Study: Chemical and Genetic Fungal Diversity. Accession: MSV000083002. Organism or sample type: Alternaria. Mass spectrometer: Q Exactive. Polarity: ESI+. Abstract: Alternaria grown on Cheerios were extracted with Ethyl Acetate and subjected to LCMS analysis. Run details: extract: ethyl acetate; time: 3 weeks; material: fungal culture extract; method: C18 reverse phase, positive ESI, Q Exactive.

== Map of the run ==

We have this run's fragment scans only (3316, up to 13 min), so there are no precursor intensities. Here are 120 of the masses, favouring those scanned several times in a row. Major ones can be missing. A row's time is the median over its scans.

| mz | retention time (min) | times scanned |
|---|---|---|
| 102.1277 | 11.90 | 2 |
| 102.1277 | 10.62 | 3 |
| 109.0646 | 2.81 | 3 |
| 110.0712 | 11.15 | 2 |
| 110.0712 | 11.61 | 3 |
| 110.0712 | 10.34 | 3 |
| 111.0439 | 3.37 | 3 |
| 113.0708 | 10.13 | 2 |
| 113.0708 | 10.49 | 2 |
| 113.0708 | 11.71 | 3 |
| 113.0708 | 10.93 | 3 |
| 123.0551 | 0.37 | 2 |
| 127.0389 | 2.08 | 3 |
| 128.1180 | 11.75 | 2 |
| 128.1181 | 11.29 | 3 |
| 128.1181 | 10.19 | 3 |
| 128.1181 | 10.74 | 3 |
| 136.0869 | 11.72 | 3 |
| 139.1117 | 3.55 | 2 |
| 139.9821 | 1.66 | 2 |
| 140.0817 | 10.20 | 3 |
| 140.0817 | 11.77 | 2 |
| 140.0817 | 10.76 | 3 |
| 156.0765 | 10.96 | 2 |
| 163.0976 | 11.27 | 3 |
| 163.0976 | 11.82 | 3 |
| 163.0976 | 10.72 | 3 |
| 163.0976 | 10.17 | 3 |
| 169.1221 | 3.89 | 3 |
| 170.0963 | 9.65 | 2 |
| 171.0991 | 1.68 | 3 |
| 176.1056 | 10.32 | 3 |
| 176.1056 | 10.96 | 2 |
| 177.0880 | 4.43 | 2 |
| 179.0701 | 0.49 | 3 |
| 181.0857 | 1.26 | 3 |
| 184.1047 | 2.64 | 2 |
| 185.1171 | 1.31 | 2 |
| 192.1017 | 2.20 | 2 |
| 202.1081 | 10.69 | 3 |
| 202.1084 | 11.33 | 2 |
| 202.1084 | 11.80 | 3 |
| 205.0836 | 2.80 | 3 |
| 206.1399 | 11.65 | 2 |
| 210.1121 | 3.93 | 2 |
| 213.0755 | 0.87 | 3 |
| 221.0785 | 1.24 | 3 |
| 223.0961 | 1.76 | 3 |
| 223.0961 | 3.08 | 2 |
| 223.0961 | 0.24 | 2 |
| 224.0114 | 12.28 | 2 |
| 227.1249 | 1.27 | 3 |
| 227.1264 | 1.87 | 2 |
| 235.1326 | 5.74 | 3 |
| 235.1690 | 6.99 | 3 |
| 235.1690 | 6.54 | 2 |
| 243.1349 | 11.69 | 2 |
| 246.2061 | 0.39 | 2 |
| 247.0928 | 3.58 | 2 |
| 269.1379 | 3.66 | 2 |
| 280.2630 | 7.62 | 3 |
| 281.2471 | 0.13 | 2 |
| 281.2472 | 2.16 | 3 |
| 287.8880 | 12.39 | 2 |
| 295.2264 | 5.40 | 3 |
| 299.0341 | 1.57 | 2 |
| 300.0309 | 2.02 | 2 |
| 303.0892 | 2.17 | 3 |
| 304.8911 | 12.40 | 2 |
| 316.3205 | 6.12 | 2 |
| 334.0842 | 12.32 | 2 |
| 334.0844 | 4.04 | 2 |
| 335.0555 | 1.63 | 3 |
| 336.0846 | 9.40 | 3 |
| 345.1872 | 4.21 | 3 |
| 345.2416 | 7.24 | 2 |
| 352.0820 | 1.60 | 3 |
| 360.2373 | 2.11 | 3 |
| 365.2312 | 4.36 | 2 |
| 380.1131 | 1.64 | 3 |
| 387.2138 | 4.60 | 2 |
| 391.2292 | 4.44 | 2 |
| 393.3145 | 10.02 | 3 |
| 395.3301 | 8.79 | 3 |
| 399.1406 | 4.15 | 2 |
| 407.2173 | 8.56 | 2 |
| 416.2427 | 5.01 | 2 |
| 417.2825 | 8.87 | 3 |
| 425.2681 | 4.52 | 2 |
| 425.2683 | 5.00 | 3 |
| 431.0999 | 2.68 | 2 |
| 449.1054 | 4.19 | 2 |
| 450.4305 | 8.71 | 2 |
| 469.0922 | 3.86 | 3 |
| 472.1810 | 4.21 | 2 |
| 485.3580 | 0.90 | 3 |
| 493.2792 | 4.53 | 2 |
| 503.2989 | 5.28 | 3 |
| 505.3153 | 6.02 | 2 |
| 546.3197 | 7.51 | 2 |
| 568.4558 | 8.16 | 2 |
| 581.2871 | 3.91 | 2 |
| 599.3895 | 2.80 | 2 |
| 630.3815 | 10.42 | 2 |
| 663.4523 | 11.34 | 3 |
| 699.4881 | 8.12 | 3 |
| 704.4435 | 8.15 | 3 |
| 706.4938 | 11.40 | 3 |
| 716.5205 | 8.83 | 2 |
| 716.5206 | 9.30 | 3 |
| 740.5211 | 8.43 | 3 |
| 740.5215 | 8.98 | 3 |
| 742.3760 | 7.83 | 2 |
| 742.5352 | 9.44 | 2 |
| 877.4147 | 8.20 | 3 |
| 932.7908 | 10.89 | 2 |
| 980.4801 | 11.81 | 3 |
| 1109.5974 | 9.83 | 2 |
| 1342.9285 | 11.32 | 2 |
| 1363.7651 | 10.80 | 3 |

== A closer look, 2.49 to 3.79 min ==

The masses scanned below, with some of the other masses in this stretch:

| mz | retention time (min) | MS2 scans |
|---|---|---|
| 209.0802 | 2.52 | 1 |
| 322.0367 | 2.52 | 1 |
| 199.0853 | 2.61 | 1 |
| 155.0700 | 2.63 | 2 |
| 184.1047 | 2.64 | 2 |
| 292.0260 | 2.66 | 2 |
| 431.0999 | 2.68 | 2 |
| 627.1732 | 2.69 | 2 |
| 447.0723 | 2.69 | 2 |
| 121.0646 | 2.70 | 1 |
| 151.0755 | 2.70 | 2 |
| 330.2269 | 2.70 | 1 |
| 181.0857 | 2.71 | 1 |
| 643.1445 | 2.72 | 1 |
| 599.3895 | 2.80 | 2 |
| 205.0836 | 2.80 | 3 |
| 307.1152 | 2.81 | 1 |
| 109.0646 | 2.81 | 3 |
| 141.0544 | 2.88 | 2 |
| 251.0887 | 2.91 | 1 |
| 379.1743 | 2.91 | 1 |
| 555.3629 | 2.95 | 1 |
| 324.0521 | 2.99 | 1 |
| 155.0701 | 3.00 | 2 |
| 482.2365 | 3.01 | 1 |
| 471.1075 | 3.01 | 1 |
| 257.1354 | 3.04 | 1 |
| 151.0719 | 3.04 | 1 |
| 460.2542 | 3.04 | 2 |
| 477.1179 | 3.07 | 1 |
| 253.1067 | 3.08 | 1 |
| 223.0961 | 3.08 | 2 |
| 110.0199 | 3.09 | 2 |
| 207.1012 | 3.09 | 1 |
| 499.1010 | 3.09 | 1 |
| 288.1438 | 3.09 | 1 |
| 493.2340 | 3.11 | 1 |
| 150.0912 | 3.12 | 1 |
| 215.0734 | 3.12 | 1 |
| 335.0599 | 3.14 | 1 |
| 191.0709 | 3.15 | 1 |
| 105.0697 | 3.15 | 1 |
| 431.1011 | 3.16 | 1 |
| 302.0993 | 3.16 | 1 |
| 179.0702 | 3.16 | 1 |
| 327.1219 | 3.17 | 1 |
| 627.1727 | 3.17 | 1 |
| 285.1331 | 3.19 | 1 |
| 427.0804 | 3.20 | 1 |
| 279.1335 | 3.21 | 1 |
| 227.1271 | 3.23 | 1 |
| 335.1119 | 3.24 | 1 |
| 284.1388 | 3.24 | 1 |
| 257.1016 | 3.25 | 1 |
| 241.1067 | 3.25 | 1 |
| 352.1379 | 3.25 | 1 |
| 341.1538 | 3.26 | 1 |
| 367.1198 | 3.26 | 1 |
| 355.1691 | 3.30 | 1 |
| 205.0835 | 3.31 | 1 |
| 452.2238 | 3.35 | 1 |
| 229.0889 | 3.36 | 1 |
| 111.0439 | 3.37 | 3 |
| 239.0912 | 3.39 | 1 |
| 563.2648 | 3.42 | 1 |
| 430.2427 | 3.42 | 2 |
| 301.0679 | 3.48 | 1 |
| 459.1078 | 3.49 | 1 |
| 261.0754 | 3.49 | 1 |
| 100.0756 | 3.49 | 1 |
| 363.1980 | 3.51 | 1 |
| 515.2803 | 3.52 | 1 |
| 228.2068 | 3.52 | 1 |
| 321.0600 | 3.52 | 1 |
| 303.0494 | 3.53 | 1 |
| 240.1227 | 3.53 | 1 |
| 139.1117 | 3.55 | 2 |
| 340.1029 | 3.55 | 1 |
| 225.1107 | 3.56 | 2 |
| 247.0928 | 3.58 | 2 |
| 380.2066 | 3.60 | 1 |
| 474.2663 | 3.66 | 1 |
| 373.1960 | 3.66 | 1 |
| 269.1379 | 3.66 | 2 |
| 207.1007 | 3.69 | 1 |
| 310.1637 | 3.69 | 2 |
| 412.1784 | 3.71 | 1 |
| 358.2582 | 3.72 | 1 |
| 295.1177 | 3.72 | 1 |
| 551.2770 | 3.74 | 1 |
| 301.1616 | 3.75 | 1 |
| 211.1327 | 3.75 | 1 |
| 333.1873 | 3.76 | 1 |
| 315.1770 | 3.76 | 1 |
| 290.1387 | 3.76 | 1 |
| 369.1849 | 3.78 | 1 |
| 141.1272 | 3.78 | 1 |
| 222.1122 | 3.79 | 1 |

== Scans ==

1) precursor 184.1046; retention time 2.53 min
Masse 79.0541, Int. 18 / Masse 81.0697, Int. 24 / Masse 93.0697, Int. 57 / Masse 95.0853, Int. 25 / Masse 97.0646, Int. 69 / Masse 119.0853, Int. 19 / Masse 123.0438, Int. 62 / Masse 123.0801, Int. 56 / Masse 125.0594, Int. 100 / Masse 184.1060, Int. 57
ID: Likely formula C10H14O3 ([M+H]+, ion C10H15O3+). What was isolated is the M+1 isotope of that ion. (p = 0.92)

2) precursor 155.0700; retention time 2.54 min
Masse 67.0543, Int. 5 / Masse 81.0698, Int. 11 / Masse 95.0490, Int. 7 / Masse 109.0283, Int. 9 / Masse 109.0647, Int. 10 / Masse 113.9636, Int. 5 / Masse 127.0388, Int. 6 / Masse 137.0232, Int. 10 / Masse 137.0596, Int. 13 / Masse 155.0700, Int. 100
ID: Likely formula C8H10O3 ([M+H]+, ion C8H11O3+). (p = 0.79).
Peak formulas, by exact mass: 155.0700 C8H11O3+ (precursor) | 137.0596 C8H9O2+ | 127.0388 C6H7O3+ | 109.0647 C7H9O+ | 109.0283 C6H5O2+ | 95.0490 C6H7O+ | 81.0698 C6H9+ | 67.0543 C5H7+

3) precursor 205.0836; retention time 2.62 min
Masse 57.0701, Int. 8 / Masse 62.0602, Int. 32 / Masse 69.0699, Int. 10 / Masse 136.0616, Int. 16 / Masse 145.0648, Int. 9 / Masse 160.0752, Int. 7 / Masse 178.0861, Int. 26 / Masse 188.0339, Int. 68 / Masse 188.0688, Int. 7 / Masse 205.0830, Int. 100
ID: Best ion formula, uncertain: C10H14NaO3+. A better scan would help confirm this. Much of the strong signal is not assigned to this ion.

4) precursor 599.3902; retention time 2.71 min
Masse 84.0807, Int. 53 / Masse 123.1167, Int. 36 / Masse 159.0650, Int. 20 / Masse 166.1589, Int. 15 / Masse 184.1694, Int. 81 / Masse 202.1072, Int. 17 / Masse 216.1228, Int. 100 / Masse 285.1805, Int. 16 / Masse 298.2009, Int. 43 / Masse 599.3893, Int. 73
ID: Best ion formula, uncertain: C31H55N2O9+. (p = 0.67).
Peak formulas, by exact mass: 599.3893 C31H55N2O9+ (precursor) | 298.2009 C16H28NO4+ | 285.1805 C14H25N2O4+ | 216.1228 C10H18NO4+ | 202.1072 C9H16NO4+ | 184.1694 C11H22NO+ | 166.1589 C11H20N+ | 159.0650 C7H11O4+ | 123.1167 C9H15+ | 84.0807 C5H10N+

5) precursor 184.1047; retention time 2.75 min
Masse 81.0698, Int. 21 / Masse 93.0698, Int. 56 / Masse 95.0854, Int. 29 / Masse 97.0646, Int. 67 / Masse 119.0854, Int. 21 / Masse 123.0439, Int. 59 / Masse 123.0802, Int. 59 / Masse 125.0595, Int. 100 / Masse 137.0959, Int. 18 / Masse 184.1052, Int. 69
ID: Likely formula C10H14O3 ([M+H]+, ion C10H15O3+). What was isolated is the M+1 isotope of that ion. (p = 0.92)

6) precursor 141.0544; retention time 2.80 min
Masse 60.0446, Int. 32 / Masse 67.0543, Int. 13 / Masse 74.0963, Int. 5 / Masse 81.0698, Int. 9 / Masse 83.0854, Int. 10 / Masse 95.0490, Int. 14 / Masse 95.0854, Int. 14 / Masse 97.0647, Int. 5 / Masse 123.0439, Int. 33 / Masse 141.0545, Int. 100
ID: Likely formula C7H8O3 ([M+H]+, ion C7H9O3+). (p = 0.80).
Peak formulas, by exact mass: 141.0545 C7H9O3+ (precursor) | 123.0439 C7H7O2+ | 97.0647 C6H9O+ | 95.0490 C6H7O+ | 67.0543 C5H7+

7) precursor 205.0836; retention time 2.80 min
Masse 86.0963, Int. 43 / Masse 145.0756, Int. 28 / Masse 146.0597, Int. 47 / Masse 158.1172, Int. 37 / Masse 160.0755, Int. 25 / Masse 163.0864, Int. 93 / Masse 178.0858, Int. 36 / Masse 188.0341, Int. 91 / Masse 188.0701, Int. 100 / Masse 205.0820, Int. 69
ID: Small ions: 145.0756 C9H9N2+, 86.0963 C5H12N+.

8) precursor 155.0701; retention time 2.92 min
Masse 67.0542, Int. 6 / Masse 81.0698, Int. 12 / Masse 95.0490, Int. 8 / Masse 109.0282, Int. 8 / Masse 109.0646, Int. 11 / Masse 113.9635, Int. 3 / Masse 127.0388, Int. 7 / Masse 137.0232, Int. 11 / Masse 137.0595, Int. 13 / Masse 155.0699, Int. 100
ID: Likely formula C8H10O3 ([M+H]+, ion C8H11O3+). (p = 0.79).
Peak formulas, by exact mass: 155.0699 C8H11O3+ (precursor) | 137.0595 C8H9O2+ | 127.0388 C6H7O3+ | 109.0646 C7H9O+ | 109.0282 C6H5O2+ | 95.0490 C6H7O+ | 81.0698 C6H9+ | 67.0542 C5H7+

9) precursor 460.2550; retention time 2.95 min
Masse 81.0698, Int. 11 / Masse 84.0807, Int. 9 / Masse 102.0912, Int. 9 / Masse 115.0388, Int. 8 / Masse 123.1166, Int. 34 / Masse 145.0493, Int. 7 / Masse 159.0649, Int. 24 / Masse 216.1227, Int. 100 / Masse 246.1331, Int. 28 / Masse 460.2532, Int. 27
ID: Best ion formula, uncertain: C22H38NO9+. (p = 0.87).
Peak formulas, by exact mass: 460.2532 C22H38NO9+ (precursor) | 246.1331 C11H20NO5+ | 216.1227 C10H18NO4+ | 159.0649 C7H11O4+ | 145.0493 C6H9O4+ | 123.1166 C9H15+ | 115.0388 C5H7O3+ | 102.0912 C5H12NO+ | 84.0807 C5H10N+ | 81.0698 C6H9+

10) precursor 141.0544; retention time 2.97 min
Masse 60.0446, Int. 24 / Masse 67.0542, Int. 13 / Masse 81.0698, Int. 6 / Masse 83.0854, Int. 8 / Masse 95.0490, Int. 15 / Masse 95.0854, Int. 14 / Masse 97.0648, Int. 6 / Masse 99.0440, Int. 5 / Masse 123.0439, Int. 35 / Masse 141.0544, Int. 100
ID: Likely formula C7H8O3 ([M+H]+, ion C7H9O3+). (p = 0.80).
Peak formulas, by exact mass: 141.0544 C7H9O3+ (precursor) | 123.0439 C7H7O2+ | 99.0440 C5H7O2+ | 97.0648 C6H9O+ | 95.0490 C6H7O+ | 67.0542 C5H7+

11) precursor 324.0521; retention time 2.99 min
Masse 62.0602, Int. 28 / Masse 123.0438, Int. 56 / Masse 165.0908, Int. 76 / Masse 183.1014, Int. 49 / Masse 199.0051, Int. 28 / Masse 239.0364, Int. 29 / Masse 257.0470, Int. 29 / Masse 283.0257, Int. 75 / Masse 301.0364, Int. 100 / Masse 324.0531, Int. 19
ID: Probably not a sample metabolite as such: iron adduct ion, FeC13H18NO5+. (p = 0.56)

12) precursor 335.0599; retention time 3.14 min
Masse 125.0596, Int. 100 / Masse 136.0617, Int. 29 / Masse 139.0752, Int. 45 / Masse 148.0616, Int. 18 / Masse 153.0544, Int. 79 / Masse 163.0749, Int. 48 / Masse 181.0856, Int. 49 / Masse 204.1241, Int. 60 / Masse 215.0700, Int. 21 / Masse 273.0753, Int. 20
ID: Small ions: 153.0544 C8H9O3+, 148.0616 C6H6N5+, 125.0596 C7H9O2+.

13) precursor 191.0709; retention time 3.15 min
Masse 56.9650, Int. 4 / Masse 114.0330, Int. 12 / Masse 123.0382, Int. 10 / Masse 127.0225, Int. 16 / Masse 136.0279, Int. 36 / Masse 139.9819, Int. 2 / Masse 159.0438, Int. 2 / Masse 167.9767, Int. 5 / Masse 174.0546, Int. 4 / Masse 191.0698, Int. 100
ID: Probably not a sample metabolite as such: calcium adduct ion, CaC6H14N3Na+. (p = 0.52)

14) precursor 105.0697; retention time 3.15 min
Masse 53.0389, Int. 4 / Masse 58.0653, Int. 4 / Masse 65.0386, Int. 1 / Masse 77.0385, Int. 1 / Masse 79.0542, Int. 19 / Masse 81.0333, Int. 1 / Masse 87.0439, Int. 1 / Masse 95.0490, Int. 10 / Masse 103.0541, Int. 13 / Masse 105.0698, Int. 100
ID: Composition C8H9+; not identified further.

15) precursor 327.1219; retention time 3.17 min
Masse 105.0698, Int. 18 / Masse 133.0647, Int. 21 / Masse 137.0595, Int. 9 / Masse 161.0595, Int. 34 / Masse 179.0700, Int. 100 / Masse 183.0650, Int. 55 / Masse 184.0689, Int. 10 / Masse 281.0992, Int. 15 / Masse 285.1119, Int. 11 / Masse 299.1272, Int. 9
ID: Composition C19H19O5+; not identified further. (p = 0.93).
Peak formulas, by exact mass: 299.1272 C18H19O4+ | 285.1119 C17H17O4+ | 183.0650 C9H11O4+ | 179.0700 C10H11O3+ | 161.0595 C10H9O2+ | 137.0595 C8H9O2+ | 133.0647 C9H9O+ | 105.0698 C8H9+

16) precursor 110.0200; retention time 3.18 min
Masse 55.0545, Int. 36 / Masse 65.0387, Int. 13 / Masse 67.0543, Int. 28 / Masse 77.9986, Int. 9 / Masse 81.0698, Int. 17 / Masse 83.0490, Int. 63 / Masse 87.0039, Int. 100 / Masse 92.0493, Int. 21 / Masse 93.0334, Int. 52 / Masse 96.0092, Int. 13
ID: Small ions: 65.0387 C5H5+.

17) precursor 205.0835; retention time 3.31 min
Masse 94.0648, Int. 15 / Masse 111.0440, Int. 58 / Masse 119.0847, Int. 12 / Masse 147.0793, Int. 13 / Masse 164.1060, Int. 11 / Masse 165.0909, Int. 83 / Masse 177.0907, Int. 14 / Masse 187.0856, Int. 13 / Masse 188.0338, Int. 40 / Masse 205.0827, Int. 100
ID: Likely formula C10H14O3 ([M+Na]+, ion C10H14NaO3+). This ion alone may not settle the call. (p = 0.88).
Peak formulas, by exact mass: 205.0827 C10H14NaO3+ (precursor) | 165.0909 C10H13O2+ | 147.0793 C10H11O+ | 119.0847 C9H11+ | 111.0440 C6H7O2+

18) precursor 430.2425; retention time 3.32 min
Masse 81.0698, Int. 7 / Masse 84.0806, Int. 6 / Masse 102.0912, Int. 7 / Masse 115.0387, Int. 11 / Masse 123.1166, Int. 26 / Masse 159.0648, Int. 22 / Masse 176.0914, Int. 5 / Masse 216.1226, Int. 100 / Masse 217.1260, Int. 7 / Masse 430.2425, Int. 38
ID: Likely COC(=O)CCC(=O)OCCN1C(C)(C)CC(OC(=O)CCC(=O)OC)CC1(C)C (C21H35NO8, [M+H]+). (p = 0.78). Likely class: Carboxylic acids and derivatives.
Candidates for C21H35NO8 [M+H]+, with the chance of each: 0.78 COC(=O)CCC(=O)OCCN1C(C)(C)CC(OC(=O)CCC(=O)OC)CC1(C)C | 0.22 something else
Peak formulas, by exact mass: 430.2425 C21H36NO8+ (precursor) | 216.1226 C10H18NO4+ | 176.0914 C7H14NO4+ | 159.0648 C7H11O4+ (piece *CCOC(=O)CCC(=O)OC) | 123.1166 C9H15+ | 115.0387 C5H7O3+ (piece *C(=O)CCC(=O)OC) | 102.0912 C5H12NO+ | 84.0806 C5H10N+ tetrahydropyridinium (piperidine type) | 81.0698 C6H9+

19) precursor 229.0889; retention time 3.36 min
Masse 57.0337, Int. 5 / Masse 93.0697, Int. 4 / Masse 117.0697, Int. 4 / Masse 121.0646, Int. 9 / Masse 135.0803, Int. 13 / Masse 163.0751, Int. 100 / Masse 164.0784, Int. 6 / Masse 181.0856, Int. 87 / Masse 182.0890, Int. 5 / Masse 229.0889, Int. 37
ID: Likely formula C11H16O3S ([M+H]+, ion C11H17O3S+). (p = 0.86).
Peak formulas, by exact mass: 229.0889 C11H17O3S+ (precursor) | 181.0856 C10H13O3+ | 163.0751 C10H11O2+ | 135.0803 C9H11O+ | 121.0646 C8H9O+ | 117.0697 C9H9+ | 93.0697 C7H9+ | 57.0337 C3H5O+

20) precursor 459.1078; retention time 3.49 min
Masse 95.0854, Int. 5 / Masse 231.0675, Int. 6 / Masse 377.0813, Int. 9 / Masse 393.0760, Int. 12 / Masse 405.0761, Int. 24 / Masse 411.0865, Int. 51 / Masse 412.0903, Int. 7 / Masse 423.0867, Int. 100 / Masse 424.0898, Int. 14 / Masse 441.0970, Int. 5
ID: Best formula C18H16FN8O4P as [M+H]+; not identified further.
Peak formulas, by exact mass: 441.0970 C18H15FN8O3P+ | 95.0854 C7H11+

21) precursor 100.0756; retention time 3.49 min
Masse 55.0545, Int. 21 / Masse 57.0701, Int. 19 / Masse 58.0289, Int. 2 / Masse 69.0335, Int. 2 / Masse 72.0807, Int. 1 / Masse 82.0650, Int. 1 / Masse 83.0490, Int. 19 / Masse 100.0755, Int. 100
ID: Composition C5H10NO+; not identified further. (p = 1.00).
Peak formulas, by exact mass: 100.0755 C5H10NO+ (precursor) | 83.0490 C5H7O+ | 82.0650 C5H8N+ | 72.0807 C4H10N+ | 69.0335 C4H5O+ | 58.0289 C2H4NO+ | 57.0701 C4H9+ | 55.0545 C4H7+

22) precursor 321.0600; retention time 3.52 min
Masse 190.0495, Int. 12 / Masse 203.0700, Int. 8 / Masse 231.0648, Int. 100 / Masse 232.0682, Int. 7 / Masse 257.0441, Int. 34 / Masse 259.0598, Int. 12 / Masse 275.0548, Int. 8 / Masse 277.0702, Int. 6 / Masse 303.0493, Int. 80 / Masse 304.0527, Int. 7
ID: Likely formula C15H12O8 ([M+H]+, ion C15H13O8+). (p = 0.99). Likely class: Benzene and substituted derivatives.
Peak formulas, by exact mass: 303.0493 C15H11O7+ | 277.0702 C14H13O6+ | 275.0548 C14H11O6+ | 259.0598 C14H11O5+ | 257.0441 C14H9O5+ | 231.0648 C13H11O4+ | 203.0700 C12H11O3+

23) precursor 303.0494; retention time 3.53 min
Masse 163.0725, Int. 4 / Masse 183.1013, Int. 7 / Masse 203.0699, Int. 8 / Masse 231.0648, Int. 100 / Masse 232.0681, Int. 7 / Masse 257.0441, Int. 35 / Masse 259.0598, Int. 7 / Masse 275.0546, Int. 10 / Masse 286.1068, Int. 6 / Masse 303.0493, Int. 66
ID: Elutes with scan 22, and together they fit one molecule, C15H12O8, as [M+H]+ there and [M+H-H2O]+ here. So this ion is probably C15H11O7+.
Peak formulas, by exact mass: 303.0493 C15H11O7+ (precursor) | 275.0546 C14H11O6+ | 259.0598 C14H11O5+ | 257.0441 C14H9O5+ | 231.0648 C13H11O4+ | 203.0699 C12H11O3+

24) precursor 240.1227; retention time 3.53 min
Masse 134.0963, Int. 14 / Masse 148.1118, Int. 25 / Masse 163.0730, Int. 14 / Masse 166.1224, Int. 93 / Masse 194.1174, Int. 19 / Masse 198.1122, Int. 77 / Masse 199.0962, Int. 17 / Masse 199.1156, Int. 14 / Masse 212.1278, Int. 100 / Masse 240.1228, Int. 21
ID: Composition C12H18NO4+; not identified further. (p = 0.99).
Peak formulas, by exact mass: 240.1228 C12H18NO4+ (precursor) | 212.1278 C11H18NO3+ | 199.0962 C10H15O4+ | 198.1122 C10H16NO3+ | 194.1174 C11H16NO2+ | 166.1224 C10H16NO+ | 148.1118 C10H14N+ | 134.0963 C9H12N+

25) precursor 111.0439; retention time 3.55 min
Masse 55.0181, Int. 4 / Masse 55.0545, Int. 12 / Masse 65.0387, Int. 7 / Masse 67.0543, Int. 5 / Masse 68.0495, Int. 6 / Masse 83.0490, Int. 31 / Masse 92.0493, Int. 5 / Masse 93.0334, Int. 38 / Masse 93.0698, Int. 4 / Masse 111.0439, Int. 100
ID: Likely formula C6H6O2 ([M+H]+, ion C6H7O2+). (p = 0.92).
Candidates for C6H6O2 [M+H]+, with the chance of each: 0.04 cyclohex-3-ene-1,2-dione, O=C1C=CCCC1=O | 0.03 2-methylidenecyclopentane-1,3-dione, C=C1C(=O)CCC1=O | 0.03 2-ethenyl-2H-furan-5-one, C=CC1C=CC(=O)O1 | 0.90 something else
Peak formulas, by exact mass: 111.0439 C6H7O2+ (precursor) | 93.0334 C6H5O+ | 83.0490 C5H7O+ | 67.0543 C5H7+ | 65.0387 C5H5+ | 55.0545 C4H7+ | 55.0181 C3H3O+

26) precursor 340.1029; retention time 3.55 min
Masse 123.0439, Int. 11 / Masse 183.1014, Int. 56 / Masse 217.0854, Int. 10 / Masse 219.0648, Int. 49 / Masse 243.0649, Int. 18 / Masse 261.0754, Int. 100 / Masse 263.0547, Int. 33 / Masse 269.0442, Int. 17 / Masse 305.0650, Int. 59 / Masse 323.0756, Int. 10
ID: Likely formula C15H14O8 ([M+NH4]+, ion C15H18NO8+). (p = 0.96).
Candidates for C15H14O8 [M+NH4]+, with the chance of each: 0.30 COc1cc(O)c(C(=O)O)c(C2=CC(=O)OC2(C)CC(=O)O)c1 | 0.16 COc1cc(O)c2c(c1)C1(CC(=O)O)OC(=O)CC1(C)OC2=O | 0.14 COc1cc(O)c2c(c1)C(=CC(=O)O)C(C)(CC(=O)O)OC2=O | 0.06 COc1cc(O)c2c(c1)C1(CC(=O)OC1(C)CC(=O)O)OC2=O | 0.34 something else
Peak formulas, by exact mass: 323.0756 C15H15O8+ | 305.0650 C15H13O7+ | 269.0442 C15H9O5+ | 263.0547 C13H11O6+ | 261.0754 C14H13O5+ | 243.0649 C14H11O4+ | 219.0648 C12H11O4+ | 217.0854 C13H13O3+ | 183.1014 C10H15O3+ | 123.0439 C7H7O2+

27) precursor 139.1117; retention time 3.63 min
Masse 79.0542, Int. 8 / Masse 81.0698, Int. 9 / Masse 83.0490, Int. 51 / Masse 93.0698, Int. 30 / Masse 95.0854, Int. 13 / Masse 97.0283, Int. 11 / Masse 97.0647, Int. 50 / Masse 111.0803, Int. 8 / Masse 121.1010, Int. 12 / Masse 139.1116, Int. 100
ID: Composition C9H15O+; not identified further. (p = 1.00).
Peak formulas, by exact mass: 139.1116 C9H15O+ (precursor) | 121.1010 C9H13+ | 111.0803 C7H11O+ | 97.0647 C6H9O+ | 95.0854 C7H11+ | 93.0698 C7H9+ | 83.0490 C5H7O+ | 81.0698 C6H9+ | 79.0542 C6H7+

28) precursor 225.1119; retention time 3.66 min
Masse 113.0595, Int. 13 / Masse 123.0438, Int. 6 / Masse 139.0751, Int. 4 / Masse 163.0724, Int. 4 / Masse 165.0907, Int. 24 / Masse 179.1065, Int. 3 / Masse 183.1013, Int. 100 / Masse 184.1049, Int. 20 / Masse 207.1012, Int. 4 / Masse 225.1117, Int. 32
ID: Likely formula C12H16O4 ([M+H]+, ion C12H17O4+). (p = 0.96).
Peak formulas, by exact mass: 225.1117 C12H17O4+ (precursor) | 183.1013 C10H15O3+ | 165.0907 C10H13O2+ | 139.0751 C8H11O2+ | 123.0438 C7H7O2+ | 113.0595 C6H9O2+

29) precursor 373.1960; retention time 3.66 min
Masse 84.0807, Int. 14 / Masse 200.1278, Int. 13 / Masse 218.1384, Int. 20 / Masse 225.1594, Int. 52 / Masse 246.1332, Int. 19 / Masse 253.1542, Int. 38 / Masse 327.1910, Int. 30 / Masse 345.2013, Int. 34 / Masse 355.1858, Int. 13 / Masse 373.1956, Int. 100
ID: Likely formula C17H28N2O7 ([M+H]+, ion C17H29N2O7+). (p = 0.84).
Peak formulas, by exact mass: 373.1956 C17H29N2O7+ (precursor) | 355.1858 C17H27N2O6+ | 345.2013 C16H29N2O6+ | 327.1910 C16H27N2O5+ | 253.1542 C13H21N2O3+ | 246.1332 C11H20NO5+ | 225.1594 C12H21N2O2+ | 218.1384 C10H20NO4+ | 200.1278 C10H18NO3+ | 84.0807 C5H10N+

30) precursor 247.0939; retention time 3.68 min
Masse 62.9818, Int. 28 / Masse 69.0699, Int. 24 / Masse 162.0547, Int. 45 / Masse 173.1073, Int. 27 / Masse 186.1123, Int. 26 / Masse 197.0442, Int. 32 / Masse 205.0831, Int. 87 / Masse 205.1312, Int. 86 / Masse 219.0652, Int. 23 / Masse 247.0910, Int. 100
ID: Likely formula C12H16O4 ([M+Na]+, ion C12H16NaO4+).

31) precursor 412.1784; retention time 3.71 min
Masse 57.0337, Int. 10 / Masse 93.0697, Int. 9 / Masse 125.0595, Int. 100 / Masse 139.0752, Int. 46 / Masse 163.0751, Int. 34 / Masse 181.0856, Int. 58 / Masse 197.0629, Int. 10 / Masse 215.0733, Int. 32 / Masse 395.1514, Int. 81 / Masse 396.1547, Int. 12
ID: Likely formula C20H26O6S ([M+NH4]+, ion C20H30NO6S+). (p = 0.86).
Peak formulas, by exact mass: 395.1514 C20H27O6S+ | 215.0733 C10H15O3S+ | 197.0629 C10H13O2S+ | 181.0856 C10H13O3+ | 163.0751 C10H11O2+ | 139.0752 C8H11O2+ | 125.0595 C7H9O2+ | 93.0697 C7H9+ | 57.0337 C3H5O+

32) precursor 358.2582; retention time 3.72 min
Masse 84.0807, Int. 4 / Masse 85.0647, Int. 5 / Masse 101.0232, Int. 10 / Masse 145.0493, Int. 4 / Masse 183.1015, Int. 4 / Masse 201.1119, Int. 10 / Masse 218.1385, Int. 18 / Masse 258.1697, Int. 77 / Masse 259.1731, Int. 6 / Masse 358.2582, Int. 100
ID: Likely formula C19H35NO5 ([M+H]+, ion C19H36NO5+). (p = 0.99).
Candidates for C19H35NO5 [M+H]+, with the chance of each: 0.20 CCCCOC(=O)CCC(=O)OCCN1C(C)(C)CC(O)CC1(C)C (in silico) | 0.03 CC(C)COC(=O)CCC(=O)OCCN1C(C)(C)CC(O)CC1(C)C (in silico) | 0.77 something else
Peak formulas, by exact mass: 358.2582 C19H36NO5+ (precursor) | 258.1697 C13H24NO4+ | 218.1385 C10H20NO4+ | 201.1119 C10H17O4+ | 183.1015 C10H15O3+ | 145.0493 C6H9O4+ | 101.0232 C4H5O3+ | 85.0647 C5H9O+ | 84.0807 C5H10N+

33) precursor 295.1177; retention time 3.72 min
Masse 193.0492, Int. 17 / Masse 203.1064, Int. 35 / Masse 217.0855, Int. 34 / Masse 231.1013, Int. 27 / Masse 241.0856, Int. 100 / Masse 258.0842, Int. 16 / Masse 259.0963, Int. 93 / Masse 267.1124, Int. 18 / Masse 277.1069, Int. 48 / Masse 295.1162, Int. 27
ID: Likely formula C15H18O6 ([M+H]+, ion C15H19O6+). (p = 0.96).
Candidates for C15H18O6 [M+H]+, with the chance of each: 0.29 COc1cc(O)c2c(c1)C1CC(O)C(O)CC1(C)OC2=O | 0.03 Scytalol A, COc1cc(O)c2c(c1)C(O)C1CC(C)(O)OCC1C2=O | 0.68 something else
Peak formulas, by exact mass: 295.1162 C15H19O6+ (precursor) | 277.1069 C15H17O5+ | 259.0963 C15H15O4+ | 241.0856 C15H13O3+ | 231.1013 C14H15O3+ | 217.0855 C13H13O3+ | 203.1064 C13H15O2+ | 193.0492 C10H9O4+

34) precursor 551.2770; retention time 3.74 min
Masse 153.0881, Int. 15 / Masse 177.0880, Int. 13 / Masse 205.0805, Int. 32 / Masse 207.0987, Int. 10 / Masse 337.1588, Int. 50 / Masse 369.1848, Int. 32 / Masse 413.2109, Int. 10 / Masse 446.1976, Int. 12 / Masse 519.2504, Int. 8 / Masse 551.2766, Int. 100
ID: Mass differences fit CH4O to 519.2504.

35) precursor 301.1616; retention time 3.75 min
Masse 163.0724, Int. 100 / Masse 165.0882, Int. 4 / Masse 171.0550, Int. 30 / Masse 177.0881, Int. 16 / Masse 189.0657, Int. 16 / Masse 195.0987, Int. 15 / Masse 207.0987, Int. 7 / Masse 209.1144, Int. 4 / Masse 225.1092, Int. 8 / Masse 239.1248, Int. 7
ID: Likely formula C11H20N6O4 ([M+H]+, ion C11H21N6O4+). (p = 0.91).
Candidates, with the chance of each: 0.18 COCNc1nc(N(CO)COC)nc(N(CO)COC)n1 as [M+H-H2O]+ | 0.07 COCNc1nc(NC(C)=O)nc(N(COC)COC)n1 as [M+H]+ | 0.06 COCN(CO)c1nc(NCO)nc(N(COC)COC)n1 as [M+H-H2O]+ | 0.04 COCNc1nc(N(C)COC)nc(N(C=O)COC)n1 as [M+H]+ | 0.65 something else
Peak formulas, by exact mass: 239.1248 C9H15N6O2+ | 225.1092 C8H13N6O2+ | 207.0987 C8H11N6O+ | 195.0987 C7H11N6O+ | 163.0724 C6H7N6+

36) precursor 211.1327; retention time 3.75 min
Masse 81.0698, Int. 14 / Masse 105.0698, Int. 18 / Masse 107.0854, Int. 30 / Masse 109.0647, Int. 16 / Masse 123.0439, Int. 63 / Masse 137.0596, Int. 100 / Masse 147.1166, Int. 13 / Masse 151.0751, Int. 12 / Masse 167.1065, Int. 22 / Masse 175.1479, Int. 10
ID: Composition C12H19O3+; not identified further. (p = 1.00).
Peak formulas, by exact mass: 167.1065 C10H15O2+ | 151.0751 C9H11O2+ | 147.1166 C11H15+ | 137.0596 C8H9O2+ | 123.0439 C7H7O2+ | 109.0647 C7H9O+ | 107.0854 C8H11+ | 105.0698 C8H9+ | 81.0698 C6H9+

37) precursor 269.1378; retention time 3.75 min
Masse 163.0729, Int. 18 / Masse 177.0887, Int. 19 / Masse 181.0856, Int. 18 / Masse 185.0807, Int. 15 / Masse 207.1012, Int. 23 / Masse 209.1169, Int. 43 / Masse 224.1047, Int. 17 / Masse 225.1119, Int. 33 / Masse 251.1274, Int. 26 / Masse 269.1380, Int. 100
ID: Formula only (level 4): ion C14H21O5+; adduct uncertain.
Peak formulas, by exact mass: 269.1380 C14H21O5+ (precursor) | 251.1274 C14H19O4+ | 225.1119 C12H17O4+ | 224.1047 C12H16O4+• | 209.1169 C12H17O3+ | 207.1012 C12H15O3+ | 185.0807 C9H13O4+ | 181.0856 C10H13O3+

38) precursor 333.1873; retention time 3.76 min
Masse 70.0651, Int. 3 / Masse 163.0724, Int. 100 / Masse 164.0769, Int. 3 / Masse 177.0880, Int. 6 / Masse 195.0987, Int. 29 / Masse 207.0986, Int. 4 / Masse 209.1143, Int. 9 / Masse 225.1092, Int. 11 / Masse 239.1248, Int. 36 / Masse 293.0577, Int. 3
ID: Likely formula C12H24N6O5 ([M+H]+, ion C12H25N6O5+). (p = 0.96).
Candidates for C12H24N6O5 [M+H]+, with the chance of each: 0.47 COCN(COC)c1nc(NCO)nc(N(COC)COC)n1 | 0.30 COCNc1nc(N(CO)COC)nc(N(COC)COC)n1 | 0.23 something else
Peak formulas, by exact mass: 239.1248 C9H15N6O2+ | 177.0880 C7H9N6+ | 163.0724 C6H7N6+

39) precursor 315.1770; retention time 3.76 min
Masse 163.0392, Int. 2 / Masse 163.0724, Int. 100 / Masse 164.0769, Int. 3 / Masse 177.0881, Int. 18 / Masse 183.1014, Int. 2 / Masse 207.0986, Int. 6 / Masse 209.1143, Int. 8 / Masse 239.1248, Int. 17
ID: Appears at about the same time as scan 38, and the two masses fit one molecule, C12H24N6O5, as [M+H]+ there and [M+H-H2O]+ here. So this ion is probably C12H23N6O4+.
Peak formulas, by exact mass: 239.1248 C9H15N6O2+ | 209.1143 C8H13N6O+ | 163.0724 C6H7N6+

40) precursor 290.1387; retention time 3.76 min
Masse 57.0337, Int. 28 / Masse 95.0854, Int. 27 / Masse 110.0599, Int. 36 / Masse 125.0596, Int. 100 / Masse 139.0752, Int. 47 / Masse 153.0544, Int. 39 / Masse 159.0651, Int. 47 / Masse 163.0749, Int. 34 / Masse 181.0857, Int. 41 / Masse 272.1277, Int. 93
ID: Likely formula C16H19NO4 ([M+H]+, ion C16H20NO4+). (p = 0.81).
Peak formulas, by exact mass: 272.1277 C16H18NO3+ | 181.0857 C10H13O3+ | 163.0749 C10H11O2+ | 159.0651 C7H11O4+ | 153.0544 C8H9O3+ | 139.0752 C8H11O2+ | 125.0596 C7H9O2+ | 110.0599 C6H8NO+ | 95.0854 C7H11+ | 57.0337 C3H5O+

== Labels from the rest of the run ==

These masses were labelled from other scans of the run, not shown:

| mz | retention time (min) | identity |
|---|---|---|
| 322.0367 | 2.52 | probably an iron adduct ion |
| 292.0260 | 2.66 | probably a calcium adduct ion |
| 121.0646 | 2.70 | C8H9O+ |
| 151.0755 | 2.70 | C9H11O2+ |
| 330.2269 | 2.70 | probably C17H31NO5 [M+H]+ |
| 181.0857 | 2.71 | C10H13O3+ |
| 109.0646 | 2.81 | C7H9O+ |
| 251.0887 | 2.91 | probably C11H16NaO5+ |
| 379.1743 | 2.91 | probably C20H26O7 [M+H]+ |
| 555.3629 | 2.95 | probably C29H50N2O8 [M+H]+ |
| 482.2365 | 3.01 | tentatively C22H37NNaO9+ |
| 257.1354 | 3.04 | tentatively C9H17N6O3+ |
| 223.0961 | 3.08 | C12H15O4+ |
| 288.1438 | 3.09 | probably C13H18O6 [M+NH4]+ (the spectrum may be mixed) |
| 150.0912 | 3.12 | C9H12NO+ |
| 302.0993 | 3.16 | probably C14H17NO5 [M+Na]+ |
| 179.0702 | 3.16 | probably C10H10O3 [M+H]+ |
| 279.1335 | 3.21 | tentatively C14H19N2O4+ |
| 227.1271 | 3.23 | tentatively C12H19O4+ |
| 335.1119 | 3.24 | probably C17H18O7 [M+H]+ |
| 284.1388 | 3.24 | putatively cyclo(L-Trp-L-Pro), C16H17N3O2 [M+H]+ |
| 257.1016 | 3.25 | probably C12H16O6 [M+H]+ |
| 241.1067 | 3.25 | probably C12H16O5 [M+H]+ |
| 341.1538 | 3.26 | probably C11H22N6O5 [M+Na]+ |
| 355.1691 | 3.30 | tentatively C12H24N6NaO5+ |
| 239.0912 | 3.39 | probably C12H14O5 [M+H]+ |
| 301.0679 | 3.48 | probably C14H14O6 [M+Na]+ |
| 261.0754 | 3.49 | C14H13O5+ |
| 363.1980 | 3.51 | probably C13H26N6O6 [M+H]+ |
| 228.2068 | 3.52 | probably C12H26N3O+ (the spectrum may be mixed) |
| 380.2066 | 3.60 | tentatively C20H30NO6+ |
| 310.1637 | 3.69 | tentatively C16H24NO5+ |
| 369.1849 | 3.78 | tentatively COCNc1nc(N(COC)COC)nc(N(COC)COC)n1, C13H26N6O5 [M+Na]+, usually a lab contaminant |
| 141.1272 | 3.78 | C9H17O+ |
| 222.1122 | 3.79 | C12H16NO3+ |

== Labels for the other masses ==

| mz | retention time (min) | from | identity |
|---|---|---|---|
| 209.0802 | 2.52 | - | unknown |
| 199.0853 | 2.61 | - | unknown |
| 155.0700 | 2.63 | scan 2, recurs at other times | probably C8H10O3 [M+H]+ (perhaps background, or a peak's tail) |
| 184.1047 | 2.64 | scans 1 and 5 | perhaps an isotope peak of C10H15O3+ |
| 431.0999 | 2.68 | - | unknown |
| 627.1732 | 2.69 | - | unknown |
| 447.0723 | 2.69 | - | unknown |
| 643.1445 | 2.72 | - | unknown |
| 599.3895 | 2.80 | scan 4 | tentatively C31H55N2O9+ |
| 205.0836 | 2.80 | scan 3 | tentatively C10H14NaO3+ (the spectrum may be mixed) |
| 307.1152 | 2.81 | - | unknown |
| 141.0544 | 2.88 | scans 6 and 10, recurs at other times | probably C7H8O3 [M+H]+ (perhaps background, or a peak's tail) |
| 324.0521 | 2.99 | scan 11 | probably an iron adduct ion |
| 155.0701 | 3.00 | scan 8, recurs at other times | probably C8H10O3 [M+H]+ (perhaps background, or a peak's tail) |
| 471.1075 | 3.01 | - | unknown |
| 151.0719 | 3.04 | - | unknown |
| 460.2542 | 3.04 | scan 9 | tentatively C22H38NO9+ |
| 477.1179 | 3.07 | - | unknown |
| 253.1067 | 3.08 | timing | probably [M+H-H2O]+ of the molecule that gives 288.1438 (C13H18O6) |
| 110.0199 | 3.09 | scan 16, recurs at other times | unknown (perhaps background, or a peak's tail) |
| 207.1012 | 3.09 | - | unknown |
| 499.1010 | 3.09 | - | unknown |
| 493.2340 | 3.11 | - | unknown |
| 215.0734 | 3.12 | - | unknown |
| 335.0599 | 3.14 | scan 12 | unknown |
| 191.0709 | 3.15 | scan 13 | probably a calcium adduct ion |
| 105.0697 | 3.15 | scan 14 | probably C8H9+ |
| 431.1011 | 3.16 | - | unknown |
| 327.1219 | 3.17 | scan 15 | C19H19O5+ |
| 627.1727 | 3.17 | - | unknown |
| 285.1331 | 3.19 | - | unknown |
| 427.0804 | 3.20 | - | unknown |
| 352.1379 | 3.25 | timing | probably [M+NH4]+ of the molecule that gives 335.1119 (C17H18O7) |
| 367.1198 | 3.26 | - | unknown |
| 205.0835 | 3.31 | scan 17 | probably C10H14O3 [M+Na]+ |
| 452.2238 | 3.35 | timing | probably [M+Na]+ of the molecule that gives 430.2427 (C21H35NO8), usually a lab contaminant |
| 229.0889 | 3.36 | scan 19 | probably C11H16O3S [M+H]+ |
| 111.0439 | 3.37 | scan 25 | probably C6H6O2 [M+H]+ |
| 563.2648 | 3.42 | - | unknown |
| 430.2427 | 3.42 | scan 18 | likely COC(=O)CCC(=O)OCCN1C(C)(C)CC(OC(=O)CCC(=O)OC)CC1(C)C, C21H35NO8 [M+H]+, usually a lab contaminant |
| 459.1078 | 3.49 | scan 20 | probably C18H16FN8O4P [M+H]+ |
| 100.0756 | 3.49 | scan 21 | C5H10NO+ |
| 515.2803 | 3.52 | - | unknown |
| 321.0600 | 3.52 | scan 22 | probably C15H12O8 [M+H]+ |
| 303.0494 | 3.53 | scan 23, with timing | probably [M+H-H2O]+ of the molecule that gives 321.0600 (C15H12O8) |
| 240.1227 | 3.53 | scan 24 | C12H18NO4+ |
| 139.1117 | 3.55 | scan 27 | C9H15O+ |
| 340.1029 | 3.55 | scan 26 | probably C15H14O8 [M+NH4]+ |
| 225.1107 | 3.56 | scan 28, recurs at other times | probably C12H16O4 [M+H]+ (perhaps background, or a peak's tail) |
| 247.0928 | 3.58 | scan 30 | probably C12H16O4 [M+Na]+ |
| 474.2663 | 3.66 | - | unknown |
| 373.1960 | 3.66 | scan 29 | probably C17H28N2O7 [M+H]+ |
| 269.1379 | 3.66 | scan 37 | C14H21O5+ |
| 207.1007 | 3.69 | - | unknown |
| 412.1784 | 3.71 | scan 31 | probably C20H26O6S [M+NH4]+ |
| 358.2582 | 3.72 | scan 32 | probably C19H35NO5 [M+H]+ |
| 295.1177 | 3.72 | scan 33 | probably C15H18O6 [M+H]+ |
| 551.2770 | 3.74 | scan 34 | unknown |
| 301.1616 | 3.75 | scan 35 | probably C11H20N6O4 [M+H]+ |
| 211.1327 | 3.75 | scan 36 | C12H19O3+ |
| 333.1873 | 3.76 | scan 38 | probably C12H24N6O5 [M+H]+ |
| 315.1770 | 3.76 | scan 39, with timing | probably [M+H-H2O]+ of the molecule that gives 333.1873 (C12H24N6O5) |
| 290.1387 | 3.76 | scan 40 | probably C16H19NO4 [M+H]+ |

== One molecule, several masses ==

- At 3.09 min, 2 masses probably come from one molecule, C13H18O6: 288.1438 [M+NH4]+ and 253.1067 [M+H-H2O]+.
- At 3.24 min, 2 masses probably come from one molecule, C17H18O7: 335.1119 [M+H]+ and 352.1379 [M+NH4]+.
- At 3.42 min, 2 masses probably come from one molecule, likely COC(=O)CCC(=O)OCCN1C(C)(C)CC(OC(=O)CCC(=O)OC)CC1(C)C (C21H35NO8), usually a lab contaminant: 430.2427 [M+H]+ and 452.2238 [M+Na]+.
- At 3.52 min, 2 masses probably come from one molecule, C15H12O8: 321.0600 [M+H]+ and 303.0494 [M+H-H2O]+.
- At 3.76 min, 2 masses probably come from one molecule, C12H24N6O5: 333.1873 [M+H]+ and 315.1770 [M+H-H2O]+.